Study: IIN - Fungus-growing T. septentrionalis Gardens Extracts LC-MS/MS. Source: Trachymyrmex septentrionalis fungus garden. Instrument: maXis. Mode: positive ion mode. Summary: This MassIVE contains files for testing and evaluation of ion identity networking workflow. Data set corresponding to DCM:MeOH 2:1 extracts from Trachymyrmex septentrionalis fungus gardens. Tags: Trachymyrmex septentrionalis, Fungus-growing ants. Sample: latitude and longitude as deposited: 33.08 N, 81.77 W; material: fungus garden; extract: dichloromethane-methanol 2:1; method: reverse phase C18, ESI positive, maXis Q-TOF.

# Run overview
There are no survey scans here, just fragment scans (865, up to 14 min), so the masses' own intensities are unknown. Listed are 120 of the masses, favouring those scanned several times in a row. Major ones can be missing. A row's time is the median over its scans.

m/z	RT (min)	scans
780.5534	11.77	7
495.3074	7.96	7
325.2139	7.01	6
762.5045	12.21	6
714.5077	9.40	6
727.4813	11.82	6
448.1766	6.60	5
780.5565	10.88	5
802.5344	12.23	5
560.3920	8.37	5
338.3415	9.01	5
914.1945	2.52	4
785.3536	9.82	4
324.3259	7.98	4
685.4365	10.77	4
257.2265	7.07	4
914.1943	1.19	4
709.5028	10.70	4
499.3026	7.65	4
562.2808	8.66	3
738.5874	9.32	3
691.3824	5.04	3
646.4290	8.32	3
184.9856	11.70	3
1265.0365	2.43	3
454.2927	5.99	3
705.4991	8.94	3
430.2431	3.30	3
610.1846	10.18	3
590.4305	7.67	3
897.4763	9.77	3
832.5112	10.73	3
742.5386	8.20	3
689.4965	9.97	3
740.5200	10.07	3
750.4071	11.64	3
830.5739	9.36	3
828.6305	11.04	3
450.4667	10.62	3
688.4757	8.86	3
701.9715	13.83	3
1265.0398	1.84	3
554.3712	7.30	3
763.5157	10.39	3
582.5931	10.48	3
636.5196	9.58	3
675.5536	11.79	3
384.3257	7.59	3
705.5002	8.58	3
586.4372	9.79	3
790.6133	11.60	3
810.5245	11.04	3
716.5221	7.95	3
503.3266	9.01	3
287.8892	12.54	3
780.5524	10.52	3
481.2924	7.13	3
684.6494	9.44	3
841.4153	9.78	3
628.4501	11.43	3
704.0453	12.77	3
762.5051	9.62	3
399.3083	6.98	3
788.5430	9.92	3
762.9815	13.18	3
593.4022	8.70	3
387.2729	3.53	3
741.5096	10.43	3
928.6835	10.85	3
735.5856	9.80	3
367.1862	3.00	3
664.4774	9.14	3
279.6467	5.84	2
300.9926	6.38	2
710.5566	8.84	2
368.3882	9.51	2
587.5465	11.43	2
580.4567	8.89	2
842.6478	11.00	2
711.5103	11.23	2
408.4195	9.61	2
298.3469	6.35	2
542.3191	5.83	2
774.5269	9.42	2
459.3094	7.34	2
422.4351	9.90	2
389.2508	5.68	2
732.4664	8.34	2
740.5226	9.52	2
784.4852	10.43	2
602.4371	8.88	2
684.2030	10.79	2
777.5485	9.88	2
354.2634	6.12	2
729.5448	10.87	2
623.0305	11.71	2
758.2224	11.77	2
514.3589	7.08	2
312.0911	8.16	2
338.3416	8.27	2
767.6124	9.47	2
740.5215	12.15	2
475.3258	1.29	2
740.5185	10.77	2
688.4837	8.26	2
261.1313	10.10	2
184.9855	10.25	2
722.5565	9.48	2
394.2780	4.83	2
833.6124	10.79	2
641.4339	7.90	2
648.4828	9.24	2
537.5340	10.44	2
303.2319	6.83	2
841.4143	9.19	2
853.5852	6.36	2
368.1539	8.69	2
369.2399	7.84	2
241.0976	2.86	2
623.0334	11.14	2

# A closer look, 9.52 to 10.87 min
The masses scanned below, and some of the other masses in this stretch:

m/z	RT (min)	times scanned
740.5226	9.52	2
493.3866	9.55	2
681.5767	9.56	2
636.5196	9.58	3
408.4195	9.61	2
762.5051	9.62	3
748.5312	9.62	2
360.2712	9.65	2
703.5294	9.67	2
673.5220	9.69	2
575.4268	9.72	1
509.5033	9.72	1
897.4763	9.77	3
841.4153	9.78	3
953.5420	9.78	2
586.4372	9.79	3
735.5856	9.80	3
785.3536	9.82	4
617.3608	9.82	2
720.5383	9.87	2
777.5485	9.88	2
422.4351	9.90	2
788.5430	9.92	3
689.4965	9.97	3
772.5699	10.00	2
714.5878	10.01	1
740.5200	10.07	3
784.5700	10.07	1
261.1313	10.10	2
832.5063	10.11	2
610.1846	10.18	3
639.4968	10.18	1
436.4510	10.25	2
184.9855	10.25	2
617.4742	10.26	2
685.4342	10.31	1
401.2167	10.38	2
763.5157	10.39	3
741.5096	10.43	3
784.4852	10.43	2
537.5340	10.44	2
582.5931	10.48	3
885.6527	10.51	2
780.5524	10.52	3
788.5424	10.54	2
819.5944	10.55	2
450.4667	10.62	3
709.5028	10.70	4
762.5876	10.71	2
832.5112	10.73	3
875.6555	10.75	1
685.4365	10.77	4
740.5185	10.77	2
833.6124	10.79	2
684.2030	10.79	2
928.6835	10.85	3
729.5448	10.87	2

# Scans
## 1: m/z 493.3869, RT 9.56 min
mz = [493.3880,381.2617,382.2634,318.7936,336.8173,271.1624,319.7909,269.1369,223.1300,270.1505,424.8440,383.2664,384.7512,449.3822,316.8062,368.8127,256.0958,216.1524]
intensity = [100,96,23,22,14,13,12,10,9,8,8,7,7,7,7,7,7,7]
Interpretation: Likely formula C28H54O5 ([M+Na]+, ion C28H54NaO5+). This scan alone may not settle the call.
Peak formulas, by exact mass: 223.1300 C11H20NaO3+ | 381.2617 C20H38NaO5+ | 493.3880 C28H54NaO5+ precursor
Chance of each structure for C28H54O5 [M+Na]+: 2-ethylhexyl 6-[6-(2-ethylhexoxy)-6-oxohexoxy]hexanoate, CCCCC(CC)COC(=O)CCCCCOCCCCCC(=O)OCC(CC)CCCC (0.17) | something else (0.83)

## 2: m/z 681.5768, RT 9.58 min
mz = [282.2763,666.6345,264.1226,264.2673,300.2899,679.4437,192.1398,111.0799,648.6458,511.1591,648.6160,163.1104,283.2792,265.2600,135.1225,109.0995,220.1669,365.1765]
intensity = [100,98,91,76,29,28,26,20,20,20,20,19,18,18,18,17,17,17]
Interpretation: Best ion formula, uncertain: C40H77N2O6+. Some main peaks are unassigned, so the spectrum may be mixed.

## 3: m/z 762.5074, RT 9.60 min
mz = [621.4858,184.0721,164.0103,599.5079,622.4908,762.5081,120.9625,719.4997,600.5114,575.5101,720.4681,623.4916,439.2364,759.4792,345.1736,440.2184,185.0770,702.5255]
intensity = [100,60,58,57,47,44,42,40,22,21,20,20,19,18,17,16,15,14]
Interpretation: Best ion formula, uncertain: C41H74NNaO8P+. Another ion of the same compound would help confirm this.
Peak formulas, by exact mass: 599.5079 C39H67O4+ | 719.4997 C40H73NaO7P+ (HNCO lost) | 762.5081 C41H74NNaO8P+ precursor

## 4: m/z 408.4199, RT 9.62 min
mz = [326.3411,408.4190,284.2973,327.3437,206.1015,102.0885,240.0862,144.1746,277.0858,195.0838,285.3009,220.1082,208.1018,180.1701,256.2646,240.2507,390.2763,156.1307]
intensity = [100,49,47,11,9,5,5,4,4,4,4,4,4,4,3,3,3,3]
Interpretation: Likely formula C27H53NO ([M+H]+, ion C27H54NO+). Likely class: Fatty Acyls. This scan alone may not settle the call.
Peak formulas, by exact mass: 144.1746 C9H22N+ | 326.3411 C21H44NO+ (C6H10 lost) | 408.4190 C27H54NO+ precursor

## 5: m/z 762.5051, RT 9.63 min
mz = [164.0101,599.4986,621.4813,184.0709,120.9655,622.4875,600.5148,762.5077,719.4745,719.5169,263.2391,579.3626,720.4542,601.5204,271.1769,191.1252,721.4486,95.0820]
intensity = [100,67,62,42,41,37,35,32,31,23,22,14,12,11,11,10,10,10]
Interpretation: Best ion formula, uncertain: C43H73NO8P+.
Peak formulas, by exact mass: 164.0101 C4H7NO4P+ | 720.4542 C40H67NO8P+ (C3H6 lost) | 762.5077 C43H73NO8P+ precursor

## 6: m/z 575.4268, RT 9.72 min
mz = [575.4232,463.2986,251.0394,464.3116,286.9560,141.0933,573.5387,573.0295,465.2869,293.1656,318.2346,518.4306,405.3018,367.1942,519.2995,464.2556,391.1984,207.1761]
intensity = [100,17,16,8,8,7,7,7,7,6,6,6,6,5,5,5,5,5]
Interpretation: Best ion formula, uncertain: C33H60NaO6+.

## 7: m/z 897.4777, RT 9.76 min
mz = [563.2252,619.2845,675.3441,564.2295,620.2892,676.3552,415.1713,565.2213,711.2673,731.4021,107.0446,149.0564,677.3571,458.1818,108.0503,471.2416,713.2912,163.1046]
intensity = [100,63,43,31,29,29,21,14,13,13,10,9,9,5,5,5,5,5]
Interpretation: Best ion formula, uncertain: C53H69O12+.
Peak formulas, by exact mass: 471.2416 C20H39O12+ | 563.2252 C32H35O9+ | 565.2213 C35H33O7+ | 619.2845 C36H43O9+ | 713.2912 C41H45O11+ | 731.4021 C40H59O12+
Chance of each structure for C53H68O12 [M+H]+: CC(C)(C)c1cc(CCC(=O)OCC(COC(=O)CCc2ccc(O)cc2)(COC(=O)CCc2ccc(O)cc2)COC(=O)CCc2cc(C(C)(C)C)c(O)c(C(C)(C)C)c2)ccc1O (in silico) (0.14) | something else (0.86)

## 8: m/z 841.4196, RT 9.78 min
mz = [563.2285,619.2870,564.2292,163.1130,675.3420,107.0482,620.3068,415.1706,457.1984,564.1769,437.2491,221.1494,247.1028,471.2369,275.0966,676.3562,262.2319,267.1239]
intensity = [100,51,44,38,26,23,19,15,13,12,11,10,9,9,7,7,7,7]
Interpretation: Tentatively CC(C)(C)c1cc(CCC(=O)OCC(COC(=O)CCc2ccc(O)cc2)(COC(=O)CCc2ccc(O)cc2)COC(=O)CCc2ccc(O)cc2)cc(C(C)(C)C)c1O (C49H60O12, [M+H]+). Likely class: Carboxylic acids and derivatives. This scan alone may not settle the call.
Peak formulas, by exact mass: 107.0482 C7H7O+ | 163.1130 C11H15O+ | 267.1239 C14H19O5+ | 275.0966 C8H19O10+ | 415.1706 C30H23O2+ | 437.2491 C31H33O2+ | 471.2369 C27H35O7+ | 563.2285 C32H35O9+ | 619.2870 C36H43O9+
Chance of each structure for C49H60O12 [M+H]+: CC(C)(C)c1cc(CCC(=O)OCC(COC(=O)CCc2ccc(O)cc2)(COC(=O)CCc2ccc(O)cc2)COC(=O)CCc2ccc(O)cc2)cc(C(C)(C)C)c1O (0.57) | something else (0.43)

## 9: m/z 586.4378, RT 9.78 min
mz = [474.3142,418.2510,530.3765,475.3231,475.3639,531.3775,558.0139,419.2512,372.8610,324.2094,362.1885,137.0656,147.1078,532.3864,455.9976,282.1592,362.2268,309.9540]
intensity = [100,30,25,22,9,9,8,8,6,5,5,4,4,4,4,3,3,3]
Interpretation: Likely formula C36H60NO3P ([M+H]+, ion C36H61NO3P+). Likely class: Benzene and substituted derivatives.
Peak formulas, by exact mass: 362.1885 C20H29NO3P+ | 418.2510 C24H37NO3P+ | 474.3142 C28H45NO3P+ | 530.3765 C32H53NO3P+ (C4H8 lost)
Chance of each structure for C36H60NO3P [M+H]+: CCCCN(CCCC)P(=O)(Oc1ccc(C(C)(C)C)cc1C(C)(C)C)Oc1ccc(C(C)(C)C)cc1C(C)(C)C (in silico) (0.11) | CC(C)(C)c1cc(C(C)(C)C)c(OP(N)(=O)Oc2c(C(C)(C)C)cc(C(C)(C)C)cc2C(C)(C)C)c(C(C)(C)C)c1 (in silico) (0.03) | something else (0.86)

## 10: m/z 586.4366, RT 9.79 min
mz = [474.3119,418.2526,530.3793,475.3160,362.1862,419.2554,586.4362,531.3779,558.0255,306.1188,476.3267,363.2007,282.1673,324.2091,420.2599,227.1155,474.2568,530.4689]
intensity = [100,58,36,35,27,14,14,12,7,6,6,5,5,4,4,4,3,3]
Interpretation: Likely formula C36H60NO3P ([M+H]+, ion C36H61NO3P+).
Peak formulas, by exact mass: 362.1862 C20H29NO3P+ | 418.2526 C24H37NO3P+ | 474.3119 C28H45NO3P+ | 476.3267 C28H47NO3P+ | 530.3793 C32H53NO3P+ (C4H8 lost) | 586.4362 C36H61NO3P+ precursor
Chance of each structure for C36H60NO3P [M+H]+: CCCCN(CCCC)P(=O)(Oc1ccc(C(C)(C)C)cc1C(C)(C)C)Oc1ccc(C(C)(C)C)cc1C(C)(C)C (in silico) (0.11) | CC(C)(C)c1cc(C(C)(C)C)c(OP(N)(=O)Oc2c(C(C)(C)C)cc(C(C)(C)C)cc2C(C)(C)C)c(C(C)(C)C)c1 (in silico) (0.03) | something else (0.86)

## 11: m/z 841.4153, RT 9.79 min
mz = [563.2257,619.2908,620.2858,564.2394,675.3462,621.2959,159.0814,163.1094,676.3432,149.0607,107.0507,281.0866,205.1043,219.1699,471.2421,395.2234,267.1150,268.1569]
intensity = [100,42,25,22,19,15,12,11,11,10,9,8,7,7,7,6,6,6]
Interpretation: Tentatively CC(C)(C)c1cc(CCC(=O)OCC(COC(=O)CCc2ccc(O)cc2)(COC(=O)CCc2ccc(O)cc2)COC(=O)CCc2ccc(O)cc2)cc(C(C)(C)C)c1O (C49H60O12, [M+H]+). Likely class: Carboxylic acids and derivatives. This scan alone may not settle the call.
Peak formulas, by exact mass: 149.0607 C9H9O2+ | 159.0814 C11H11O+ | 267.1150 C21H15+ | 281.0866 C10H17O9+ | 395.2234 C25H31O4+ | 471.2421 C20H39O12+ | 563.2257 C32H35O9+ | 619.2908 C36H43O9+ | 675.3462 C47H47O4+
Chance of each structure for C49H60O12 [M+H]+: CC(C)(C)c1cc(CCC(=O)OCC(COC(=O)CCc2ccc(O)cc2)(COC(=O)CCc2ccc(O)cc2)COC(=O)CCc2ccc(O)cc2)cc(C(C)(C)C)c1O (0.59) | something else (0.41)

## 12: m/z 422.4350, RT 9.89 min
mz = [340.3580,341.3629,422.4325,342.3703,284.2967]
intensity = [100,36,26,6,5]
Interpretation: [M+H]+ of C28H55NO; probably N-cyclohexyldocosanamide, CCCCCCCCCCCCCCCCCCCCCC(=O)NC1CCCCC1 or a near isomer. Likely class: Fatty Acyls.
Peak formulas, by exact mass: 284.2967 C18H38NO+ | 340.3580 C22H46NO+ (C6H10 lost) | 342.3703 C22H48NO+ (C6H8 lost) | 422.4325 C28H56NO+ precursor

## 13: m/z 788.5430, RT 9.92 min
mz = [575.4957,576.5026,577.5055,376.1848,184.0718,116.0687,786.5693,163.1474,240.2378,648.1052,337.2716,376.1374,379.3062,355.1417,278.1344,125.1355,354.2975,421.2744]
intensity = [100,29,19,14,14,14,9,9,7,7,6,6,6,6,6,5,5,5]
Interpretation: Likely formula C42H78NO10P ([M+H]+, ion C42H79NO10P+). Likely class: Glycerophospholipids.
Peak formulas, by exact mass: 163.1474 C12H19+ | 184.0718 C5H15NO4P+ | 337.2716 C21H37O3+ | 354.2975 C21H40NO3+ | 379.3062 C20H43O6+

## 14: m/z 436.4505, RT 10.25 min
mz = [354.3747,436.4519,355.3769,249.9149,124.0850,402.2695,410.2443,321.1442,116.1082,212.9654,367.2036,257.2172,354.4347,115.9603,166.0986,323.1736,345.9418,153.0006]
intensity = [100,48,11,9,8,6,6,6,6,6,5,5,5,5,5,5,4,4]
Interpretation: Best ion formula, uncertain: C29H58NO+.
Peak formulas, by exact mass: 116.1082 C6H14NO+ | 354.3747 C23H48NO+ (C6H10 lost) | 436.4519 C29H58NO+ precursor

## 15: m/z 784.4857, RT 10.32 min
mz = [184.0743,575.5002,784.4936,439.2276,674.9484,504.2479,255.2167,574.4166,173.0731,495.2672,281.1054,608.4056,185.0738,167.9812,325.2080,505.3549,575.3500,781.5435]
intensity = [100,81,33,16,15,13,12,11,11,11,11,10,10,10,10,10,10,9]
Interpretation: Level 4: C45H71NO8P+.
Peak formulas, by exact mass: 495.2672 C30H40O4P+ | 504.2479 C27H39NO6P+ | 575.3500 C33H52O6P+ | 575.5002 C37H67O4+ | 608.4056 C34H59NO6P+ | 784.4936 C45H71NO8P+ precursor

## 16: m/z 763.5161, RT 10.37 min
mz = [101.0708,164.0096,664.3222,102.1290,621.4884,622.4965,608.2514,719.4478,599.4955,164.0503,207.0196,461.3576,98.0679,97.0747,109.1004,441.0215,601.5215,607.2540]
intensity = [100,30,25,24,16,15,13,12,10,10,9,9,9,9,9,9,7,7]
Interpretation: Mass differences fit C2H8NO4P to 622.4965. Low-mass fragments fit 102.1290 C6H16N+, 101.0708 C4H9N2O+. No confident formula. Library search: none.

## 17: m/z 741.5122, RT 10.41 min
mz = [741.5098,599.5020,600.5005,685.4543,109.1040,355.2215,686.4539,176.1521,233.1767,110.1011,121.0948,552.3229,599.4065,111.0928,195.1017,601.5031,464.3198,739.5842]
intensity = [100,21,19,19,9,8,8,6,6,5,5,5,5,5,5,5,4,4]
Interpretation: Mass differences fit C4H8 to 685.4543. Low-mass fragments fit 111.0928 C6H11N2+. No confident formula. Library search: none.

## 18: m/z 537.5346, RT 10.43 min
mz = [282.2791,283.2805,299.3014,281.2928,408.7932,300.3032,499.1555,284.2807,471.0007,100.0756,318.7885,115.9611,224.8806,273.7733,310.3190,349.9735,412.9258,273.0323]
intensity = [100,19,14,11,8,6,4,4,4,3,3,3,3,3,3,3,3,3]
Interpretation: Tentatively N-[2-(hexadecanoylamino)ethyl]hexadecanamide, CCCCCCCCCCCCCCCC(=O)NCCNC(=O)CCCCCCCCCCCCCCC or a related isomer (C34H68N2O2, [M+H]+). This scan alone may not settle the call.
Peak formulas, by exact mass: 281.2928 C18H37N2+ | 282.2791 C18H36NO+

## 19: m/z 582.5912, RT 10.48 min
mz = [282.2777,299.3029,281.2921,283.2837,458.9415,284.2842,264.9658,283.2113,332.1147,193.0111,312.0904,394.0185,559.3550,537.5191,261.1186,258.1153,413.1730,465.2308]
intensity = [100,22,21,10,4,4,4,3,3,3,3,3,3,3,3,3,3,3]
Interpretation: Tentatively N-[2-(hexadecanoylamino)ethyl]octadecanamide, CCCCCCCCCCCCCCCCCC(=O)NCCNC(=O)CCCCCCCCCCCCCCC or a related isomer (C36H72N2O2, [M+NH4]+). This scan alone may not settle the call.
Peak formulas, by exact mass: 282.2777 C18H36NO+ | 299.3029 C18H39N2O+

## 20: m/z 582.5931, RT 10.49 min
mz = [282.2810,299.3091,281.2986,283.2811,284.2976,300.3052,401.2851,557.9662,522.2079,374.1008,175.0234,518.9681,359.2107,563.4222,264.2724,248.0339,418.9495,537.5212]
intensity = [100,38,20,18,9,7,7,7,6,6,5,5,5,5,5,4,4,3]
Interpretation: Tentatively N-[2-(hexadecanoylamino)ethyl]octadecanamide, CCCCCCCCCCCCCCCCCC(=O)NCCNC(=O)CCCCCCCCCCCCCCC or a related isomer (C36H72N2O2, [M+NH4]+). This scan alone may not settle the call.
Peak formulas, by exact mass: 282.2810 C18H36NO+

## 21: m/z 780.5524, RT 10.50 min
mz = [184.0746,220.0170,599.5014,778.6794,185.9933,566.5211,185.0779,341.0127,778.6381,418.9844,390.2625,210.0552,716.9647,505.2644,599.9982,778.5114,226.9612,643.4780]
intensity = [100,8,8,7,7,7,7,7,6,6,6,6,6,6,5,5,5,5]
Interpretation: phosphatidylcholine; PC 36:5; C44H78NO8P; [M+H]+.
Peak formulas, by exact mass: 185.9933 C6H5NO4P+ | 210.0552 C13H8NO2+ | 220.0170 C10H7NO3P+ | 390.2625 C23H36NO4+ | 599.5014 C39H67O4+

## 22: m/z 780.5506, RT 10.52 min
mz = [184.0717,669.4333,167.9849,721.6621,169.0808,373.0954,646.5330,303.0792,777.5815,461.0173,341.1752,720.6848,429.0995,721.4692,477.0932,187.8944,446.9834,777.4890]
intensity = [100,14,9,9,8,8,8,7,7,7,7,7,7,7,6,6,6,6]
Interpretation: [M+H]+ of PC 36:5, C44H78NO8P (rule-based lipid annotation).
Peak formulas, by exact mass: 184.0717 C5H15NO4P+ | 341.1752 C21H25O4+ | 646.5330 C40H73NO3P+

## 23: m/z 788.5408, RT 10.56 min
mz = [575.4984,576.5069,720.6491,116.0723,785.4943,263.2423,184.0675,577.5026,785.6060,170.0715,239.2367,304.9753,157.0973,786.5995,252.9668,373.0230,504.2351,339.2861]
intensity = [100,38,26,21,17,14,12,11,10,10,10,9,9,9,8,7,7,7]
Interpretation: Likely formula C42H78NO10P ([M+H]+, ion C42H79NO10P+). Likely class: Glycerophospholipids.
Peak formulas, by exact mass: 239.2367 C16H31O+ | 504.2351 C23H39NO9P+ | 576.5069 C33H71NO4P+

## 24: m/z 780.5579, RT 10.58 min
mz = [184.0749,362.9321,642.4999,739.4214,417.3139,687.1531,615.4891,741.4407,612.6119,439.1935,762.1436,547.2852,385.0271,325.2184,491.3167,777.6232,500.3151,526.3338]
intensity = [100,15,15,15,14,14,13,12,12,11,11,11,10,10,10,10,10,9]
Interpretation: Probably PC 36:5, C44H78NO8P, as [M+H]+. This scan alone may not settle the call.
Peak formulas, by exact mass: 184.0749 C12H10NO+ | 325.2184 C22H29O2+ | 500.3151 C26H47NO6P+ | 612.6119 C42H78NO+ | 615.4891 C39H68O3P+ | 642.4999 C40H69NO3P+

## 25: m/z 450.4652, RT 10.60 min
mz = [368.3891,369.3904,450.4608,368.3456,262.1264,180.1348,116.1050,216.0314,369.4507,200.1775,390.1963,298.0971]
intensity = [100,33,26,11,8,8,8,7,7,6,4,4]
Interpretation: Best ion formula, uncertain: C30H60NO+. This scan alone may not settle the call.
Peak formulas, by exact mass: 368.3891 C24H50NO+ (C6H10 lost)

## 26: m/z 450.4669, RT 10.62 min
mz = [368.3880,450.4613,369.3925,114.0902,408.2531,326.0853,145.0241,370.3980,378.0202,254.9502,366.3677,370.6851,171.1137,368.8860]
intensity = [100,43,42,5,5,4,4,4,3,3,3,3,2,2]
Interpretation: Best ion formula, uncertain: C30H60NO+. This scan alone may not settle the call.
Peak formulas, by exact mass: 114.0902 C6H12NO+ | 368.3880 C24H50NO+ (C6H10 lost) | 450.4613 C30H60NO+ precursor

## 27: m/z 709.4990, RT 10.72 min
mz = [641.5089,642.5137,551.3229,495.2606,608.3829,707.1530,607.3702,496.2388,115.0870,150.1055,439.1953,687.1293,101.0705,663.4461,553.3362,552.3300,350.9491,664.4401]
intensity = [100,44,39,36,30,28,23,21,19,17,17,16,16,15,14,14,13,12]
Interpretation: Mass differences fit C2H7N to 664.4401. Low-mass fragments fit 115.0870 C5H11N2O+, 101.0705 C4H9N2O+. No confident formula. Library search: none.

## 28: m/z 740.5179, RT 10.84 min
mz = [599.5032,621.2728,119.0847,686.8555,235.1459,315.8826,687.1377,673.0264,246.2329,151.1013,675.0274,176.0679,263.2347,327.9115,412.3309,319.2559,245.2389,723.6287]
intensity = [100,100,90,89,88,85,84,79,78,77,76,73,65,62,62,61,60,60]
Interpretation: phosphatidylethanolamine; PE 36:4; C41H74NO8P; [M+H]+.
Peak formulas, by exact mass: 119.0847 C9H11+ | 235.1459 C11H24O3P+ | 263.2347 C18H31O+ | 599.5032 C39H67O4+

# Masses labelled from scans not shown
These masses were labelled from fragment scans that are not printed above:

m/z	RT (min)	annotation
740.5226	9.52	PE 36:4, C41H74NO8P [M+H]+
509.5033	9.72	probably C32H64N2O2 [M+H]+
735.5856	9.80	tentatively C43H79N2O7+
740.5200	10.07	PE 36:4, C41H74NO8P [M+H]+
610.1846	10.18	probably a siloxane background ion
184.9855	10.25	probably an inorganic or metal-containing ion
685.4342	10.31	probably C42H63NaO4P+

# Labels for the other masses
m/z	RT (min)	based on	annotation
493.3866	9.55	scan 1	probably C28H54O5 [M+Na]+
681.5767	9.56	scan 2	tentatively C40H77N2O6+ (the spectrum may be mixed)
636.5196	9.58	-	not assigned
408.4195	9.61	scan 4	probably C27H53NO [M+H]+
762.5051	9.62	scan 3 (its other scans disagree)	tentatively C41H74NNaO8P+
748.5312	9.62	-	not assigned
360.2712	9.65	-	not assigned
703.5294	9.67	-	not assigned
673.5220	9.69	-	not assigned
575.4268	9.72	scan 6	tentatively C33H60NaO6+
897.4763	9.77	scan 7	tentatively C53H69O12+
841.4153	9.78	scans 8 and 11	tentatively CC(C)(C)c1cc(CCC(=O)OCC(COC(=O)CCc2ccc(O)cc2)(COC(=O)CCc2ccc(O)cc2)COC(=O)CCc2ccc(O)cc2)cc(C(C)(C)C)c1O, C49H60O12 [M+H]+, usually a lab contaminant
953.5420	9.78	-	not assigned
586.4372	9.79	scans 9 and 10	probably C36H60NO3P [M+H]+
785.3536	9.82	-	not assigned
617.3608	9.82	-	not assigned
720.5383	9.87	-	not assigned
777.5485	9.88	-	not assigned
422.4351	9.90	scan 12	likely N-cyclohexyldocosanamide or an isomer, C28H55NO [M+H]+, usually a lab contaminant
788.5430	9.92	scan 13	probably C42H78NO10P [M+H]+
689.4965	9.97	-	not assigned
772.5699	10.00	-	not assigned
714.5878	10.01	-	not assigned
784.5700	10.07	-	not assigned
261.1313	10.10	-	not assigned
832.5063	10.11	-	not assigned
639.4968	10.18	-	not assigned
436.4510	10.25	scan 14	tentatively C29H58NO+
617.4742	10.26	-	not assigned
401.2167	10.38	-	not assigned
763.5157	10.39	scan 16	not assigned
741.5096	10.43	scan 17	not assigned
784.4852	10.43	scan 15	C45H71NO8P+
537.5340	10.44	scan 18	tentatively N-[2-(hexadecanoylamino)ethyl]hexadecanamide or an isomer, C34H68N2O2 [M+H]+, usually a lab contaminant
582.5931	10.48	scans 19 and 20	tentatively N-[2-(hexadecanoylamino)ethyl]octadecanamide or an isomer, C36H72N2O2 [M+NH4]+, usually a lab contaminant
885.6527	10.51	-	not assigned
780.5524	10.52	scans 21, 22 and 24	PC 36:5, C44H78NO8P [M+H]+
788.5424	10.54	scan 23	probably C42H78NO10P [M+H]+
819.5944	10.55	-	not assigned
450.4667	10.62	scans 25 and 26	tentatively C30H60NO+
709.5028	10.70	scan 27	not assigned
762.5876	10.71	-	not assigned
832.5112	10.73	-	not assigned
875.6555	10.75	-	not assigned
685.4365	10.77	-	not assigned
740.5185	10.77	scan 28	PE 36:4, C41H74NO8P [M+H]+
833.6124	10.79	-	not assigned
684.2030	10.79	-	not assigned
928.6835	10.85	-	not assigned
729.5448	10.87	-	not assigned